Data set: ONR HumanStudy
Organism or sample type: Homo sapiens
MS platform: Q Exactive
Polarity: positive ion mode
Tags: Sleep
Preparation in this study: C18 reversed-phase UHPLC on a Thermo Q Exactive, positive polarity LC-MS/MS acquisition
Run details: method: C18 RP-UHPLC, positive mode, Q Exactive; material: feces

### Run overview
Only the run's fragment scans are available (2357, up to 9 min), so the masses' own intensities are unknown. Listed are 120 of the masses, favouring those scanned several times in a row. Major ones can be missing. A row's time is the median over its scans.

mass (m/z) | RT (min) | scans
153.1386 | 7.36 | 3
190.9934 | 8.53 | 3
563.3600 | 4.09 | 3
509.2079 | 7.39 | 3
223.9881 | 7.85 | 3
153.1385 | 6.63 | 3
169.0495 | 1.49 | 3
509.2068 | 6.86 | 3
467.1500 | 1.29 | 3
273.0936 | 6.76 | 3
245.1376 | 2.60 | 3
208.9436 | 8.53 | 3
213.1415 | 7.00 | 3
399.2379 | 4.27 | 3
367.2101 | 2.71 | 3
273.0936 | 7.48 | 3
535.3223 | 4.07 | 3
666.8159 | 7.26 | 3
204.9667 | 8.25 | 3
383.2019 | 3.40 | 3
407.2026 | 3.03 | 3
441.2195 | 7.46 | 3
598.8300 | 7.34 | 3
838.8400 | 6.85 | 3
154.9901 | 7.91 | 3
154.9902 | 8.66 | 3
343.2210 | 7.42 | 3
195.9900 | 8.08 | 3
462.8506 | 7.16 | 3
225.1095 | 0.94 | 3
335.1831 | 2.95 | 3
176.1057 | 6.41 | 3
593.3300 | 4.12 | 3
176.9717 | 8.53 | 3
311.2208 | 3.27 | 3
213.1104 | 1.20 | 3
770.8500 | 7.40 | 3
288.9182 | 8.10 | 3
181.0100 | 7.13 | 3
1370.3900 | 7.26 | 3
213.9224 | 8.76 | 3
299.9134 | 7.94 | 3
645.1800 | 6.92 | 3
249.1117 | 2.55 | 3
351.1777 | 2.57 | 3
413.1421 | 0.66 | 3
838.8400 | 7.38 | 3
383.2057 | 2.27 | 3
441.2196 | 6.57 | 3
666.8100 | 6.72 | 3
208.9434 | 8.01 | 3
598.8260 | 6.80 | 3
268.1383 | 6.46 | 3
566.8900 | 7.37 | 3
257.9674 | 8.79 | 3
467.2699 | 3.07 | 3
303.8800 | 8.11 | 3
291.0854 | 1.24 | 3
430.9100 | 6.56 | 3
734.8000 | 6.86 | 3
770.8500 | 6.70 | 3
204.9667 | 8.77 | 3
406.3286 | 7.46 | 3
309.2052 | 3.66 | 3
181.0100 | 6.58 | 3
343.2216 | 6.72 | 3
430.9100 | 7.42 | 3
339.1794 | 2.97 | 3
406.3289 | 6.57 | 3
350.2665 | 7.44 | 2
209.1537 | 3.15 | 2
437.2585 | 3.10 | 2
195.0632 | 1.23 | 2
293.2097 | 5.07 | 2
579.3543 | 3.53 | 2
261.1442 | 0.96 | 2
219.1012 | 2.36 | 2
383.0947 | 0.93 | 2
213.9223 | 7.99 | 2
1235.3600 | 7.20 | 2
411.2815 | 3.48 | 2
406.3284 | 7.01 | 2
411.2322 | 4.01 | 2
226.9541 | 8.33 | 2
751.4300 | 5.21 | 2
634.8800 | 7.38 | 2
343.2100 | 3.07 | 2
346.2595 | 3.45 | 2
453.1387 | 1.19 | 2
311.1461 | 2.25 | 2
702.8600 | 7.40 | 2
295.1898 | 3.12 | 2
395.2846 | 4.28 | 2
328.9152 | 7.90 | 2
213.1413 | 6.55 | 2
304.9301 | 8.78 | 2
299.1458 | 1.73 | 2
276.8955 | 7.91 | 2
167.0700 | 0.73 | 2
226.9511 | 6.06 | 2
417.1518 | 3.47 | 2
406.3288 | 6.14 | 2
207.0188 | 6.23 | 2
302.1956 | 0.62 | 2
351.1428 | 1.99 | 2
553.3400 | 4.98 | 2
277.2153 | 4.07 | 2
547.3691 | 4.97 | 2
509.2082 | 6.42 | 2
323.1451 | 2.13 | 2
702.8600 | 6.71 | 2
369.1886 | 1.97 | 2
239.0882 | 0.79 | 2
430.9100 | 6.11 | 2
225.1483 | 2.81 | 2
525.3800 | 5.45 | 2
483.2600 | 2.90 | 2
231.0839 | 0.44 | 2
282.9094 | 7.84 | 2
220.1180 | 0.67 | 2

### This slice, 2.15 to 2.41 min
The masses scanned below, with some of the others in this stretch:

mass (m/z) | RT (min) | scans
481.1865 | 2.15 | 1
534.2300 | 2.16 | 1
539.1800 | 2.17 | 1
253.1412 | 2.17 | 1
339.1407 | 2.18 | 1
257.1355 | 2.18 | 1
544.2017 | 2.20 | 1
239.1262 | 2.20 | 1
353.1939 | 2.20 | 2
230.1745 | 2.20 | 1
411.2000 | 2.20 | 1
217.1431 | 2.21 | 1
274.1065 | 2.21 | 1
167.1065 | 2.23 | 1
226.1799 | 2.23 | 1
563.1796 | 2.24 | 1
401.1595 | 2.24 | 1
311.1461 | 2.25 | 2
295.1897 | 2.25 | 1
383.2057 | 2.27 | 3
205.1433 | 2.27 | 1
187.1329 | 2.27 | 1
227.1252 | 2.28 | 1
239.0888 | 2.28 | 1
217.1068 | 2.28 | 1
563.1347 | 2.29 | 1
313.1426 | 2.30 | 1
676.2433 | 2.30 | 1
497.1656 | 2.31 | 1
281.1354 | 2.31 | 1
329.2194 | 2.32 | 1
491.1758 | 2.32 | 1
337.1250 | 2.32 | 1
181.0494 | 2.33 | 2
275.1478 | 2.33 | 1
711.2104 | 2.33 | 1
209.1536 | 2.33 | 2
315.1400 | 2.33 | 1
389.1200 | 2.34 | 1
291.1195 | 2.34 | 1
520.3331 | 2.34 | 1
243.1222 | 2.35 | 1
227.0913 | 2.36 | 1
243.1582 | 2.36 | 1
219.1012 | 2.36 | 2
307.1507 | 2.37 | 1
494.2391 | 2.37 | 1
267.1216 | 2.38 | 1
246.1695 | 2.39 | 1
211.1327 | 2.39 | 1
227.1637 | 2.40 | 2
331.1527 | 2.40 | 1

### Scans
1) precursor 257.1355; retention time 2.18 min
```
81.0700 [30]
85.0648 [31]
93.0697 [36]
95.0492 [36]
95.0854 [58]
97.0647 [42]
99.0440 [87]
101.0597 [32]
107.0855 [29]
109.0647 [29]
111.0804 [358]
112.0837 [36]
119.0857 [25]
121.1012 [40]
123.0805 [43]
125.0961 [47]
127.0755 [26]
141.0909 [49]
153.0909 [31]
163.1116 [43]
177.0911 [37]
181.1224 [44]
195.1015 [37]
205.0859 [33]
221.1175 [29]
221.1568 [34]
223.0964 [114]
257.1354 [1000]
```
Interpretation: Ion C11H22NaO5+, likely [M+Na]+ of C11H22O5; structure open. This ion alone may not settle the call. Confidence 0.90.
Peak formulas, by exact mass:
257.1354 C11H22NaO5+ precursor
181.1224 C11H17O2+
163.1116 C11H15O+
153.0909 C9H13O2+
141.0909 C8H13O2+
127.0755 C7H11O2+
119.0857 C9H11+
111.0804 C7H11O+
109.0647 C7H9O+
107.0855 C8H11+
101.0597 C5H9O2+ (C6H13NaO3 lost)
99.0440 C5H7O2+
97.0647 C6H9O+
95.0854 C7H11+
95.0492 C6H7O+
93.0697 C7H9+
85.0648 C5H9O+ (C6H13NaO4 lost)
81.0700 C6H9+

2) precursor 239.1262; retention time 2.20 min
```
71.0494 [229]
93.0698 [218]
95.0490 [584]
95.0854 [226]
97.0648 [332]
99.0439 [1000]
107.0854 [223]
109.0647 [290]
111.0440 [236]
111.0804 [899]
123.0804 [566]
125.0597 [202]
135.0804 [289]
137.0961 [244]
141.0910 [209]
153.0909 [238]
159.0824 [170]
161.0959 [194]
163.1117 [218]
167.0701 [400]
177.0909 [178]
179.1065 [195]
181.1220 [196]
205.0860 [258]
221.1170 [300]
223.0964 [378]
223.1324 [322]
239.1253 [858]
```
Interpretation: Composition C11H20NaO4+; not identified further. This ion alone may not settle the call. Confidence 0.95.
Peak formulas, by exact mass:
239.1253 C11H20NaO4+ precursor
181.1220 C11H17O2+
179.1065 C11H15O2+
163.1117 C11H15O+
161.0959 C11H13O+
153.0909 C9H13O2+
141.0910 C8H13O2+ (C3H7NaO2 lost)
137.0961 C9H13O+
125.0597 C7H9O2+
111.0804 C7H11O+ (C4H9NaO3 lost)
111.0440 C6H7O2+
109.0647 C7H9O+
107.0854 C8H11+
99.0439 C5H7O2+ (C6H13NaO2 lost)
97.0648 C6H9O+ (C5H11NaO3 lost)
95.0854 C7H11+ (C4H9NaO4 lost)
95.0490 C6H7O+
93.0698 C7H9+
71.0494 C4H7O+ (C7H13NaO3 lost)

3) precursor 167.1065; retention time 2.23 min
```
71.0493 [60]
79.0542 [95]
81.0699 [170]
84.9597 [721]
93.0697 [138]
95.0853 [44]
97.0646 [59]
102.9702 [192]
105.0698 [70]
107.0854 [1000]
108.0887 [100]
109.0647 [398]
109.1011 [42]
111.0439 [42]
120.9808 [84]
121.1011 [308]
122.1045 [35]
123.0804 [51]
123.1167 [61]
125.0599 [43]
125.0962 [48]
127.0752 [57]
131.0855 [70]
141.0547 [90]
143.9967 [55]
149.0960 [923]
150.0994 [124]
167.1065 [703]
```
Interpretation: Composition C10H15O2+; not identified further. Confidence 1.00.
Peak formulas, by exact mass:
167.1065 C10H15O2+ precursor
131.0855 C10H11+ (2 H2O lost)
127.0752 C7H11O2+ (C3H4 lost)
125.0599 C7H9O2+ (C3H6 lost)
123.1167 C9H15+ (CO2 lost)
111.0439 C6H7O2+ (C4H8 lost)
109.1011 C8H13+ (C2H2O2 lost)
109.0647 C7H9O+ (C3H6O lost)
107.0854 C8H11+ (C2H4O2 lost)
105.0698 C8H9+ (C2H6O2 lost)
97.0646 C6H9O+ (C4H6O lost)
95.0853 C7H11+ (C3H4O2 lost)
93.0697 C7H9+ (C3H6O2 lost)
81.0699 C6H9+ (C4H6O2 lost)
79.0542 C6H7+ (C4H8O2 lost)
71.0493 C4H7O+ (C6H8O lost)

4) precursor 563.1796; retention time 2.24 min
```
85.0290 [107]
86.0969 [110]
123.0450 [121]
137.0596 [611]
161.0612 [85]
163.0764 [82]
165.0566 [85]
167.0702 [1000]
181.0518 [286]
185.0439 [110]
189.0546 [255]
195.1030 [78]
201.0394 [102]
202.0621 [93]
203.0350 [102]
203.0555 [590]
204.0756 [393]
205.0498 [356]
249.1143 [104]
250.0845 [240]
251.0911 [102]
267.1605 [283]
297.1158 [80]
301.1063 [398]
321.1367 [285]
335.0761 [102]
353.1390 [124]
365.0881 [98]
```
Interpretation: Fragments with one fitting formula: 123.0450 C7H7O2+, 86.0969 C5H12N+, 85.0290 C4H5O2+.

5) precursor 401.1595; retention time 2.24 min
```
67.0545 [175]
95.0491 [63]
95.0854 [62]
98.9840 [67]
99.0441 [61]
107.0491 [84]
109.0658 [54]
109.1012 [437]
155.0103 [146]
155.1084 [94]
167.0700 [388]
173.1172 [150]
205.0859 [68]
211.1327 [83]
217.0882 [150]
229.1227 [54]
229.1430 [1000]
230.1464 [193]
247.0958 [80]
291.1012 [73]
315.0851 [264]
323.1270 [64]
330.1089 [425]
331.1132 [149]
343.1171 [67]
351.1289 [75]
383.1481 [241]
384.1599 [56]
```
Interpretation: Ion formula probably C22H25O7+. Confidence 0.80.
Peak formulas, by exact mass:
383.1481 C22H23O6+ (H2O lost)
343.1171 C19H19O6+ (C3H6O lost)
323.1270 C20H19O4+ (C2H6O3 lost)
315.0851 C17H15O6+ (C5H10O lost)
291.1012 C19H15O3+
247.0958 C14H15O4+ (C8H10O3 lost)
229.1227 C15H17O2+ (C7H8O5 lost)
211.1327 C12H19O3+ (C10H6O4 lost)
205.0859 C12H13O3+ (C10H12O4 lost)
173.1172 C9H17O3+
167.0700 C9H11O3+
109.1012 C8H13+
109.0658 C7H9O+
107.0491 C7H7O+
99.0441 C5H7O2+
95.0854 C7H11+
95.0491 C6H7O+
67.0545 C5H7+

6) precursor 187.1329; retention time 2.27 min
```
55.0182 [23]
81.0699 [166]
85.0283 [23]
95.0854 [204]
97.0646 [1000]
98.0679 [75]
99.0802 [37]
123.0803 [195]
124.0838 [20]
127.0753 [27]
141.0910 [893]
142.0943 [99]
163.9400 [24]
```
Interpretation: Ion C10H19O3+, likely [M+H]+ of C10H18O3; structure open. Confidence 0.96.
Peak formulas, by exact mass:
141.0910 C8H13O2+ (C2H6O lost)
97.0646 C6H9O+ (C4H10O2 lost)
95.0854 C7H11+ (C3H8O3 lost)
81.0699 C6H9+ (C4H10O3 lost)
Candidates for C10H18O3 [M+H]+, with the chance of each:
ethyl 3-(oxan-3-yl)propanoate, CCOC(=O)CCC1CCCOC1 (0.09)
ethyl 2-(2-methyloxan-4-yl)acetate, CCOC(=O)CC1CCOC(C)C1 (0.04)
other (0.87)

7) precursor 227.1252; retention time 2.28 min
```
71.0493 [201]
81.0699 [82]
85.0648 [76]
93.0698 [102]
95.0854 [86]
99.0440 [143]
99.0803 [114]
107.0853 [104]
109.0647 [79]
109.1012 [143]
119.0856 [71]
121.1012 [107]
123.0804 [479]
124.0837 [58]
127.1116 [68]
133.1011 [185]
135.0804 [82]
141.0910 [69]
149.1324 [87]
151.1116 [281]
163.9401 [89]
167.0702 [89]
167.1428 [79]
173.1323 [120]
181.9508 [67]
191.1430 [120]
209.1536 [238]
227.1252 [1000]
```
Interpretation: No confident match or formula.

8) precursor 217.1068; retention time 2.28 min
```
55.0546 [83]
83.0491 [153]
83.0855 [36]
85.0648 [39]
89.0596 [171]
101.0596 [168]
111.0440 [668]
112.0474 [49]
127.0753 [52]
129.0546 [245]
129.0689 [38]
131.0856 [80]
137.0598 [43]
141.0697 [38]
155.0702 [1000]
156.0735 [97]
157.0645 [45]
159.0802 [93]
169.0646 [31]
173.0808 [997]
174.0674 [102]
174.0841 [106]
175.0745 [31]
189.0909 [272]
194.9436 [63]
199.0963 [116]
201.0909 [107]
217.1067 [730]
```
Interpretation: Tentatively Lactone G (AA-DEG), O=C1CCCCC(=O)OCCOCCO1 (C10H16O5, [M+H]+). Confidence 0.55.
Peak formulas, by exact mass:
217.1067 C10H17O5+ precursor
199.0963 C10H15O4+ (H2O lost)
173.0808 C8H13O4+ (C2H4O lost)
155.0702 C8H11O3+ (C2H6O2 lost)
137.0598 C8H9O2+
129.0546 C6H9O3+ (C4H8O2 lost)
127.0753 C7H11O2+ (C3H6O3 lost)
111.0440 C6H7O2+ (C4H10O3 lost)
101.0596 C5H9O2+ (C5H8O3 lost)
89.0596 C4H9O2+ (C6H8O3 lost)
83.0491 C5H7O+ (C5H10O4 lost)
55.0546 C4H7+ (C6H10O5 lost)
Candidates for C10H16O5 [M+H]+, with the chance of each:
Lactone G (AA-DEG), O=C1CCCCC(=O)OCCOCCO1 (0.55)
other (0.45)

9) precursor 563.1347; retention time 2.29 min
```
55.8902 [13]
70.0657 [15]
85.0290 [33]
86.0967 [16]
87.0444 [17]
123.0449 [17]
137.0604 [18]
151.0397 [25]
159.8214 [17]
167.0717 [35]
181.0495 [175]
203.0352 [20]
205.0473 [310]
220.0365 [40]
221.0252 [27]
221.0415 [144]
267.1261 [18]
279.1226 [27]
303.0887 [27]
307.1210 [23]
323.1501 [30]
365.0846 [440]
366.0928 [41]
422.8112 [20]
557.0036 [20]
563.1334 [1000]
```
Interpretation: Ion C24H28NaO14+, likely [M+Na]+ of C24H28O14; structure open. Confidence 0.97. Class: Tannins.
Peak formulas, by exact mass:
563.1334 C24H28NaO14+ precursor
323.1501 C17H23O6+
303.0887 C16H15O6+
221.0415 C9H10NaO5+
205.0473 C9H10NaO4+
203.0352 C11H7O4+
181.0495 C9H9O4+
151.0397 C8H7O3+
137.0604 C8H9O2+
85.0290 C4H5O2+
Candidates for C24H28O14 [M+Na]+, with the chance of each:
COc1cc(C(=O)OCC2OC(Oc3c(OC)cc(C(=O)O)cc3OC)C(O)C(O)C2O)cc(OC)c1O (0.45)
COc1cc(C(=O)OCC2OC(OC(=O)c3cc(OC)c(O)c(OC)c3)C(O)C(O)C2O)cc(OC)c1O (0.23)
other (0.32)

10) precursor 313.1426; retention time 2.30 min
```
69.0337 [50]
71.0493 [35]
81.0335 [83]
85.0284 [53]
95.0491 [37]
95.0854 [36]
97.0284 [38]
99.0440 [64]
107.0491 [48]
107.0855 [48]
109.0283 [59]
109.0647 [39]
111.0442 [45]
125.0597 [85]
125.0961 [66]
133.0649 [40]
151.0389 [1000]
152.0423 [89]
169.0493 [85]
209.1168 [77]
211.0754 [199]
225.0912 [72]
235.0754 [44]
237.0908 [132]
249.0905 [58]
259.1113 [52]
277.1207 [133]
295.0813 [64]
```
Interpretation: Composition C19H21O4+; not identified further. Confidence 0.98.
Peak formulas, by exact mass:
277.1207 C19H17O2+ (2 H2O lost)
259.1113 C19H15O+ (3 H2O lost)
249.0905 C17H13O2+
237.0908 C16H13O2+ (C3H8O2 lost)
235.0754 C16H11O2+
225.0912 C15H13O2+ (C4H8O2 lost)
211.0754 C14H11O2+ (C5H10O2 lost)
209.1168 C12H17O3+ (C7H4O lost)
169.0493 C8H9O4+ (C11H12 lost)
151.0389 C8H7O3+ (C11H14O lost)
125.0597 C7H9O2+ (C12H12O2 lost)
111.0442 C6H7O2+
109.0283 C6H5O2+
107.0855 C8H11+
107.0491 C7H7O+
99.0440 C5H7O2+
85.0284 C4H5O2+
81.0335 C5H5O+
69.0337 C4H5O+

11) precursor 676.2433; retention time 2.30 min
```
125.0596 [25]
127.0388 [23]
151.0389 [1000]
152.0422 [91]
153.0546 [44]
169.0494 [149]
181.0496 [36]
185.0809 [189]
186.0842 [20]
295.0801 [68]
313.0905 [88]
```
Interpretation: Ion C29H42NO17+, likely [M+NH4]+ of C29H38O17; structure open. Confidence 0.89. Class: Tannins.
Peak formulas, by exact mass:
313.0905 C14H17O8+
295.0801 C14H15O7+
185.0809 C9H13O4+
169.0494 C8H9O4+
153.0546 C8H9O3+
151.0389 C8H7O3+

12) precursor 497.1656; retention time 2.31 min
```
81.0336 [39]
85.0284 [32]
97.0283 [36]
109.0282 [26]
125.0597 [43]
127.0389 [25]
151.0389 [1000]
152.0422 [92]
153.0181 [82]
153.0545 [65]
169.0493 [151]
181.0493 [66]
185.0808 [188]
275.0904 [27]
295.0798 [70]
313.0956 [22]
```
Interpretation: Tentatively COc1cc(C(=O)OCC2OC(Oc3cc(OC)c(OC)c(OC)c3)C(O)C(O)C2O)ccc1O or a related isomer (C23H28O12, [M+H]+). Confidence 0.53. Class: Tannins.
Peak formulas, by exact mass:
295.0798 C14H15O7+
185.0808 C9H13O4+
181.0493 C9H9O4+
169.0493 C8H9O4+
153.0545 C8H9O3+
153.0181 C7H5O4+
151.0389 C8H7O3+
125.0597 C7H9O2+
Candidates for C23H28O12 [M+H]+, with the chance of each:
COc1cc(C(=O)OCC2OC(Oc3cc(OC)c(OC)c(OC)c3)C(O)C(O)C2O)ccc1O (0.33)
other (0.67)

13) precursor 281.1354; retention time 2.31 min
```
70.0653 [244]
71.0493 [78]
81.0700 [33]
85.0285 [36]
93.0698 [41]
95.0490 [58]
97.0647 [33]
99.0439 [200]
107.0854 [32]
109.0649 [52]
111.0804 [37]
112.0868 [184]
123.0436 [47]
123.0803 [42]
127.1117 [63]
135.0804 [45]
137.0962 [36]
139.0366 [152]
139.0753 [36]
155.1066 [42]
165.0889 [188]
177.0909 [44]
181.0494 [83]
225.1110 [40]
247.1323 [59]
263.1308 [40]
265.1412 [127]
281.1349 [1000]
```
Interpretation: Fragments with one fitting formula: 107.0854 C8H11+, 93.0698 C7H9+, 85.0285 C4H5O2+, 81.0700 C6H9+, 70.0653 C4H8N+.

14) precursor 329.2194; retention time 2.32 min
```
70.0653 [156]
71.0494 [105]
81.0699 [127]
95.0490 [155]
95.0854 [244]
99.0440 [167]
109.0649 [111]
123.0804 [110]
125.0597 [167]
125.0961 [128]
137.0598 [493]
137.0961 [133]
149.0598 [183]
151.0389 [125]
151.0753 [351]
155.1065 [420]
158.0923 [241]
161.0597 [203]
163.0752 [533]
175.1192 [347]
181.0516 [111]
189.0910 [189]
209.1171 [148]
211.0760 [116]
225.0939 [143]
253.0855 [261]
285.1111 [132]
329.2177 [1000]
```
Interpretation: Ion formula probably C15H29N4O4+. A better scan would help confirm this. Confidence 0.80.
Peak formulas, by exact mass:
329.2177 C15H29N4O4+ precursor
209.1171 C12H17O3+ (C3H12N4O lost)
189.0910 C12H13O2+
175.1192 C6H15N4O2+ (C9H14O2 lost)
163.0752 C10H11O2+
161.0597 C10H9O2+
158.0923 C6H12N3O2+ (C9H17NO2 lost)
155.1065 C9H15O2+ (C6H14N4O2 lost)
151.0753 C9H11O2+ (C6H18N4O2 lost)
151.0389 C8H7O3+
149.0598 C9H9O2+
137.0961 C9H13O+ (C6H16N4O3 lost)
137.0598 C8H9O2+ (C7H20N4O2 lost)
125.0597 C7H9O2+
109.0649 C7H9O+
99.0440 C5H7O2+
95.0854 C7H11+
95.0490 C6H7O+
81.0699 C6H9+
71.0494 C4H7O+
70.0653 C4H8N+

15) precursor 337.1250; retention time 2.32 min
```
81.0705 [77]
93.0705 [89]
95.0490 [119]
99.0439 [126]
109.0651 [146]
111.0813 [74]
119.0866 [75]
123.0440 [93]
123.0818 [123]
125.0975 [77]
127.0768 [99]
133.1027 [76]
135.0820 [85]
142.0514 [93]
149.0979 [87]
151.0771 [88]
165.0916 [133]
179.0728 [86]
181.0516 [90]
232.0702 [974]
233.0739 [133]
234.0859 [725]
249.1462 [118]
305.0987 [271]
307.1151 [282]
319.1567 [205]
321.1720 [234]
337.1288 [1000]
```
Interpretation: Ion C15H22NaO7+, likely [M+Na]+ of C15H22O7; structure open. Confidence 0.89.
Peak formulas, by exact mass:
337.1288 C15H22NaO7+ precursor
307.1151 C14H20NaO6+ (CH2O lost)
305.0987 C14H18NaO6+ (CH4O lost)
249.1462 C13H22NaO3+ (C2O4 lost)
165.0916 C10H13O2+ (C5H9NaO5 lost)
123.0440 C7H7O2+
119.0866 C9H11+
111.0813 C7H11O+
109.0651 C7H9O+
99.0439 C5H7O2+
95.0490 C6H7O+
93.0705 C7H9+
81.0705 C6H9+
Candidates for C15H22O7 [M+Na]+, with the chance of each:
COc1cc(C=CCO)cc(OC)c1OC(CO)C(O)CO (in silico) (0.13)
other (0.87)

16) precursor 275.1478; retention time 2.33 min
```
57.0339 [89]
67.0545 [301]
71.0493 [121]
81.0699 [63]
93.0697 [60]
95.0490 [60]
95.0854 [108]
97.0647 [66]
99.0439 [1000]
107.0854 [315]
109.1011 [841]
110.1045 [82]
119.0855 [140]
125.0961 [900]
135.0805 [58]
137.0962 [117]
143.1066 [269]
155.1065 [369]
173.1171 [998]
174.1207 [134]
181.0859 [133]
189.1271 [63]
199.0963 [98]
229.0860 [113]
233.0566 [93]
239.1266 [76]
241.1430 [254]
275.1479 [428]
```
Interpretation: Ion C13H23O6+, likely [M+H]+ of C13H22O6; structure open. Confidence 0.76.
Peak formulas, by exact mass:
275.1479 C13H23O6+ precursor
239.1266 C13H19O4+ (2 H2O lost)
199.0963 C10H15O4+ (C3H8O2 lost)
181.0859 C10H13O3+
173.1171 C9H17O3+ (C4H6O3 lost)
155.1065 C9H15O2+ (C4H8O4 lost)
143.1066 C8H15O2+ (C5H8O4 lost)
137.0962 C9H13O+ (C4H10O5 lost)
119.0855 C9H11+
109.1011 C8H13+ (C5H10O6 lost)
107.0854 C8H11+ (C5H12O6 lost)
99.0439 C5H7O2+ (C8H16O4 lost)
97.0647 C6H9O+ (C7H14O5 lost)
95.0854 C7H11+ (C6H12O6 lost)
95.0490 C6H7O+ (C7H16O5 lost)
93.0697 C7H9+ (C6H14O6 lost)
81.0699 C6H9+ (C7H14O6 lost)
71.0493 C4H7O+
67.0545 C5H7+
57.0339 C3H5O+

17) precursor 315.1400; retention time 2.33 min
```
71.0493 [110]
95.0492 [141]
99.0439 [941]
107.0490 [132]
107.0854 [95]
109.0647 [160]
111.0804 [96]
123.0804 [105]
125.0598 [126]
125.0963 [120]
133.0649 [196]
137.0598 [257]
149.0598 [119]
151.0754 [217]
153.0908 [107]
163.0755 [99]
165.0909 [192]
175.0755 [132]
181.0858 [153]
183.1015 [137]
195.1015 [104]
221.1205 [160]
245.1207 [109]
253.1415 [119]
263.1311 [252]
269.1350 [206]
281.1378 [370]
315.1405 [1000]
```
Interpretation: Mass differences fit CH2O2 to 269.1350. Fragments with one fitting formula: 107.0854 C8H11+.

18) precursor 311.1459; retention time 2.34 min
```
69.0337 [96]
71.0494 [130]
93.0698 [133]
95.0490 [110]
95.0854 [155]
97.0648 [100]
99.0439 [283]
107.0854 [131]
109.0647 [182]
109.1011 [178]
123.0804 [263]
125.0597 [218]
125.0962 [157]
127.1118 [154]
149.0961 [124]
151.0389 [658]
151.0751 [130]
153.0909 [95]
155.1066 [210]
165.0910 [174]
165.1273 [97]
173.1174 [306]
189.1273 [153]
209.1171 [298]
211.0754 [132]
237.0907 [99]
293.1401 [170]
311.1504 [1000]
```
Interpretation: Fragments with one fitting formula: 109.1011 C8H13+, 107.0854 C8H11+, 95.0854 C7H11+, 93.0698 C7H9+.

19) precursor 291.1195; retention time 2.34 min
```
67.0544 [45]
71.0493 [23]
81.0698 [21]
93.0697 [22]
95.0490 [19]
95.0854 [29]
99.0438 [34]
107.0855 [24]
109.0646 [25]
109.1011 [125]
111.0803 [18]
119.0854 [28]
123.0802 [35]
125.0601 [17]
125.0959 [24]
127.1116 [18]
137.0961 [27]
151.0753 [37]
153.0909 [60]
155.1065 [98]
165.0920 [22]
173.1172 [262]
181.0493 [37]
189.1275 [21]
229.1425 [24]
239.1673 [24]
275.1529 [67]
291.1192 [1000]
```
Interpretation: Fragments with one fitting formula: 119.0854 C9H11+, 109.1011 C8H13+, 107.0855 C8H11+, 95.0854 C7H11+, 93.0697 C7H9+, 81.0698 C6H9+, 67.0544 C5H7+. Candidate ion formulas, none certain: C11H19N2O7+, score 0.13.

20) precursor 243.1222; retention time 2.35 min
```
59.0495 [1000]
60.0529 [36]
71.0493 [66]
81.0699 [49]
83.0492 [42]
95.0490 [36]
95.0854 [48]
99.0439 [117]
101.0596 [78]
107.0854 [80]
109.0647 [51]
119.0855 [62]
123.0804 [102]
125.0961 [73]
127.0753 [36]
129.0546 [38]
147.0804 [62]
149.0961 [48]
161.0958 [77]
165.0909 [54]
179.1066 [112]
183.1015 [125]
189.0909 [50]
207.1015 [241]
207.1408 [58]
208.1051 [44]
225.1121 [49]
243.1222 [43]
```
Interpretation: Ion C12H19O5+, likely [M+H]+ of C12H18O5; structure open. Confidence 0.83.
Peak formulas, by exact mass:
243.1222 C12H19O5+ precursor
225.1121 C12H17O4+ (H2O lost)
207.1015 C12H15O3+ (2 H2O lost)
189.0909 C12H13O2+ (3 H2O lost)
183.1015 C10H15O3+ (C2H4O2 lost)
179.1066 C11H15O2+ (CH2O2 + H2O lost)
165.0909 C10H13O2+ (C2H6O3 lost)
161.0958 C11H13O+
147.0804 C10H11O+
119.0855 C9H11+ (C3H8O5 lost)
109.0647 C7H9O+ (C5H10O4 lost)
107.0854 C8H11+ (C4H8O5 lost)
101.0596 C5H9O2+ (C7H10O3 lost)
99.0439 C5H7O2+ (C7H12O3 lost)
95.0854 C7H11+ (C5H8O5 lost)
83.0492 C5H7O+ (C7H12O4 lost)
81.0699 C6H9+ (C6H10O5 lost)
71.0493 C4H7O+ (C8H12O4 lost)
59.0495 C3H7O+ (C9H12O4 lost)

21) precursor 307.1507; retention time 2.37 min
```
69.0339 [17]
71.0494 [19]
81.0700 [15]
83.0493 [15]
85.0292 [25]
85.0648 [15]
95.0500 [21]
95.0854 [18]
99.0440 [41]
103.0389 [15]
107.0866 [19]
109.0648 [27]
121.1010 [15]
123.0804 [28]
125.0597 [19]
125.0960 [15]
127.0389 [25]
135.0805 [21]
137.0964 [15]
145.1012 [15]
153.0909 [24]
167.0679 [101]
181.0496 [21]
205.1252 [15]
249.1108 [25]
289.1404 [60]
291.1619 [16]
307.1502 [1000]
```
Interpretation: Ion C15H24NaO5+, likely [M+Na]+ of C15H24O5; structure open. Confidence 0.84.
Peak formulas, by exact mass:
307.1502 C15H24NaO5+ precursor
289.1404 C15H22NaO4+ (H2O lost)
181.0496 C9H9O4+
167.0679 C7H12NaO3+ (C8H12O2 lost)
153.0909 C9H13O2+ (C6H11NaO3 lost)
145.1012 C11H13+
137.0964 C9H13O+ (C6H11NaO4 lost)
127.0389 C6H7O3+ (C9H17NaO2 lost)
125.0597 C7H9O2+ (C8H15NaO3 lost)
109.0648 C7H9O+ (C8H15NaO4 lost)
107.0866 C8H11+
103.0389 C4H7O3+
99.0440 C5H7O2+
95.0854 C7H11+
95.0500 C6H7O+
85.0648 C5H9O+
85.0292 C4H5O2+
83.0493 C5H7O+
81.0700 C6H9+
71.0494 C4H7O+
69.0339 C4H5O+

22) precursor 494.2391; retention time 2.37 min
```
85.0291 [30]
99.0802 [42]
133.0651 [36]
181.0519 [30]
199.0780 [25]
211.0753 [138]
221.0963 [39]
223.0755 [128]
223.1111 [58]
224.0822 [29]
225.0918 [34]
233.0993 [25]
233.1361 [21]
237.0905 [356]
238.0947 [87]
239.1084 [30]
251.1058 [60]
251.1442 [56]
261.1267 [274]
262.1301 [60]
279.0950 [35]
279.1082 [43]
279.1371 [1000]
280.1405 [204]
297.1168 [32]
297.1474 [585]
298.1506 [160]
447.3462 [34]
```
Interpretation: Composition C25H36NO9+; not identified further. Confidence 1.00.
Peak formulas, by exact mass:
297.1474 C19H21O3+ (C6H15NO6 lost)
279.1082 C11H19O8+
261.1267 C19H17O+
251.1442 C18H19O+
251.1058 C17H15O2+
237.0905 C16H13O2+
223.1111 C16H15O+
223.0755 C15H11O2+
211.0753 C14H11O2+
99.0802 C6H11O+

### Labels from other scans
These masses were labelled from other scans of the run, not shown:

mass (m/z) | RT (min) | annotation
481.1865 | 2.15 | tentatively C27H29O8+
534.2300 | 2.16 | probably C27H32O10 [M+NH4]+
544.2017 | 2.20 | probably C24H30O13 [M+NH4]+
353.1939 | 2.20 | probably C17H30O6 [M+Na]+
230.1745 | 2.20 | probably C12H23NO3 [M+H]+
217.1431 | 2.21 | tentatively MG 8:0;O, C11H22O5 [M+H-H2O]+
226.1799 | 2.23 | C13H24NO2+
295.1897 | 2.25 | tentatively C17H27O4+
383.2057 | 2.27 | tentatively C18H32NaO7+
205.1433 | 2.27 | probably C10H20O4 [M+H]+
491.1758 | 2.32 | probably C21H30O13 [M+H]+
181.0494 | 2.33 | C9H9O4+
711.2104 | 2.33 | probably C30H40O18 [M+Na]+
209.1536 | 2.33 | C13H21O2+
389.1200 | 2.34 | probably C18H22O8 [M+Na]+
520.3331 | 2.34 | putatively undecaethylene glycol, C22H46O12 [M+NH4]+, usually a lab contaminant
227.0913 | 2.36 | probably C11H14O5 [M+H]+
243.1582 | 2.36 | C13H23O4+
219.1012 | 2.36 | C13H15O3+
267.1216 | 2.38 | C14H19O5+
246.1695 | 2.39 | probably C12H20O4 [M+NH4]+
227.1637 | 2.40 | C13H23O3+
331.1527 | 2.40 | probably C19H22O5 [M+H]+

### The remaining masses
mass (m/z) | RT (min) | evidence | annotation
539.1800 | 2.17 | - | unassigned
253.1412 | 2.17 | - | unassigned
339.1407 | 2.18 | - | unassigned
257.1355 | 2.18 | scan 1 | probably C11H22O5 [M+Na]+
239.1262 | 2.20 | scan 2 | probably C11H20NaO4+
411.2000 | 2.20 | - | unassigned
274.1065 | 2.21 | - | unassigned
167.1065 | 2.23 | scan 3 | C10H15O2+
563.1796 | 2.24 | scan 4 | unassigned
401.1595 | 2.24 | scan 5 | tentatively C22H25O7+
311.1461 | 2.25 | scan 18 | unassigned
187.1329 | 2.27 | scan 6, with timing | probably [M+H-H2O]+ of the molecule that gives 205.1433 (C10H20O4)
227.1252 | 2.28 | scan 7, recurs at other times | unassigned (perhaps background, or a peak's tail)
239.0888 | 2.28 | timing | probably [M+Na]+ of the molecule that gives 217.1068 (tentatively Lactone G (AA-DEG)), usually a lab contaminant
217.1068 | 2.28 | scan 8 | tentatively Lactone G (AA-DEG), C10H16O5 [M+H]+, usually a lab contaminant
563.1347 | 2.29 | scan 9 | probably C24H28O14 [M+Na]+
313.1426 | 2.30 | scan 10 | C19H21O4+
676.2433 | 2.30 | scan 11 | probably C29H38O17 [M+NH4]+
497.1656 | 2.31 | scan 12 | tentatively COc1cc(C(=O)OCC2OC(Oc3cc(OC)c(OC)c(OC)c3)C(O)C(O)C2O)ccc1O or an isomer, C23H28O12 [M+H]+
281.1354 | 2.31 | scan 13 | unassigned
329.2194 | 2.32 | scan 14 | tentatively C15H29N4O4+
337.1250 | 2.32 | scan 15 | probably C15H22O7 [M+Na]+
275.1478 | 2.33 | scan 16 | probably C13H22O6 [M+H]+
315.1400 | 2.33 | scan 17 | unassigned
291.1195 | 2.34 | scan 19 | unassigned
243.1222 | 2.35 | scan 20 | probably C12H18O5 [M+H]+
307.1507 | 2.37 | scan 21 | probably C15H24O5 [M+Na]+
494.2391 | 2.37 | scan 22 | C25H36NO9+
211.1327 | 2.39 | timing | probably [M+H-H2O]+ of the molecule that gives 246.1695 (C12H20O4)

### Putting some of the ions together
- At 2.27 min, 2 masses probably come from one molecule, C10H20O4: 205.1433 [M+H]+ and 187.1329 [M+H-H2O]+.
- At 2.28 min, 2 masses probably come from one molecule, tentatively Lactone G (AA-DEG) (C10H16O5), usually a lab contaminant: 217.1068 [M+H]+ and 239.0888 [M+Na]+.
- At 2.39 min, 2 masses probably come from one molecule, C12H20O4: 246.1695 [M+NH4]+ and 211.1327 [M+H-H2O]+.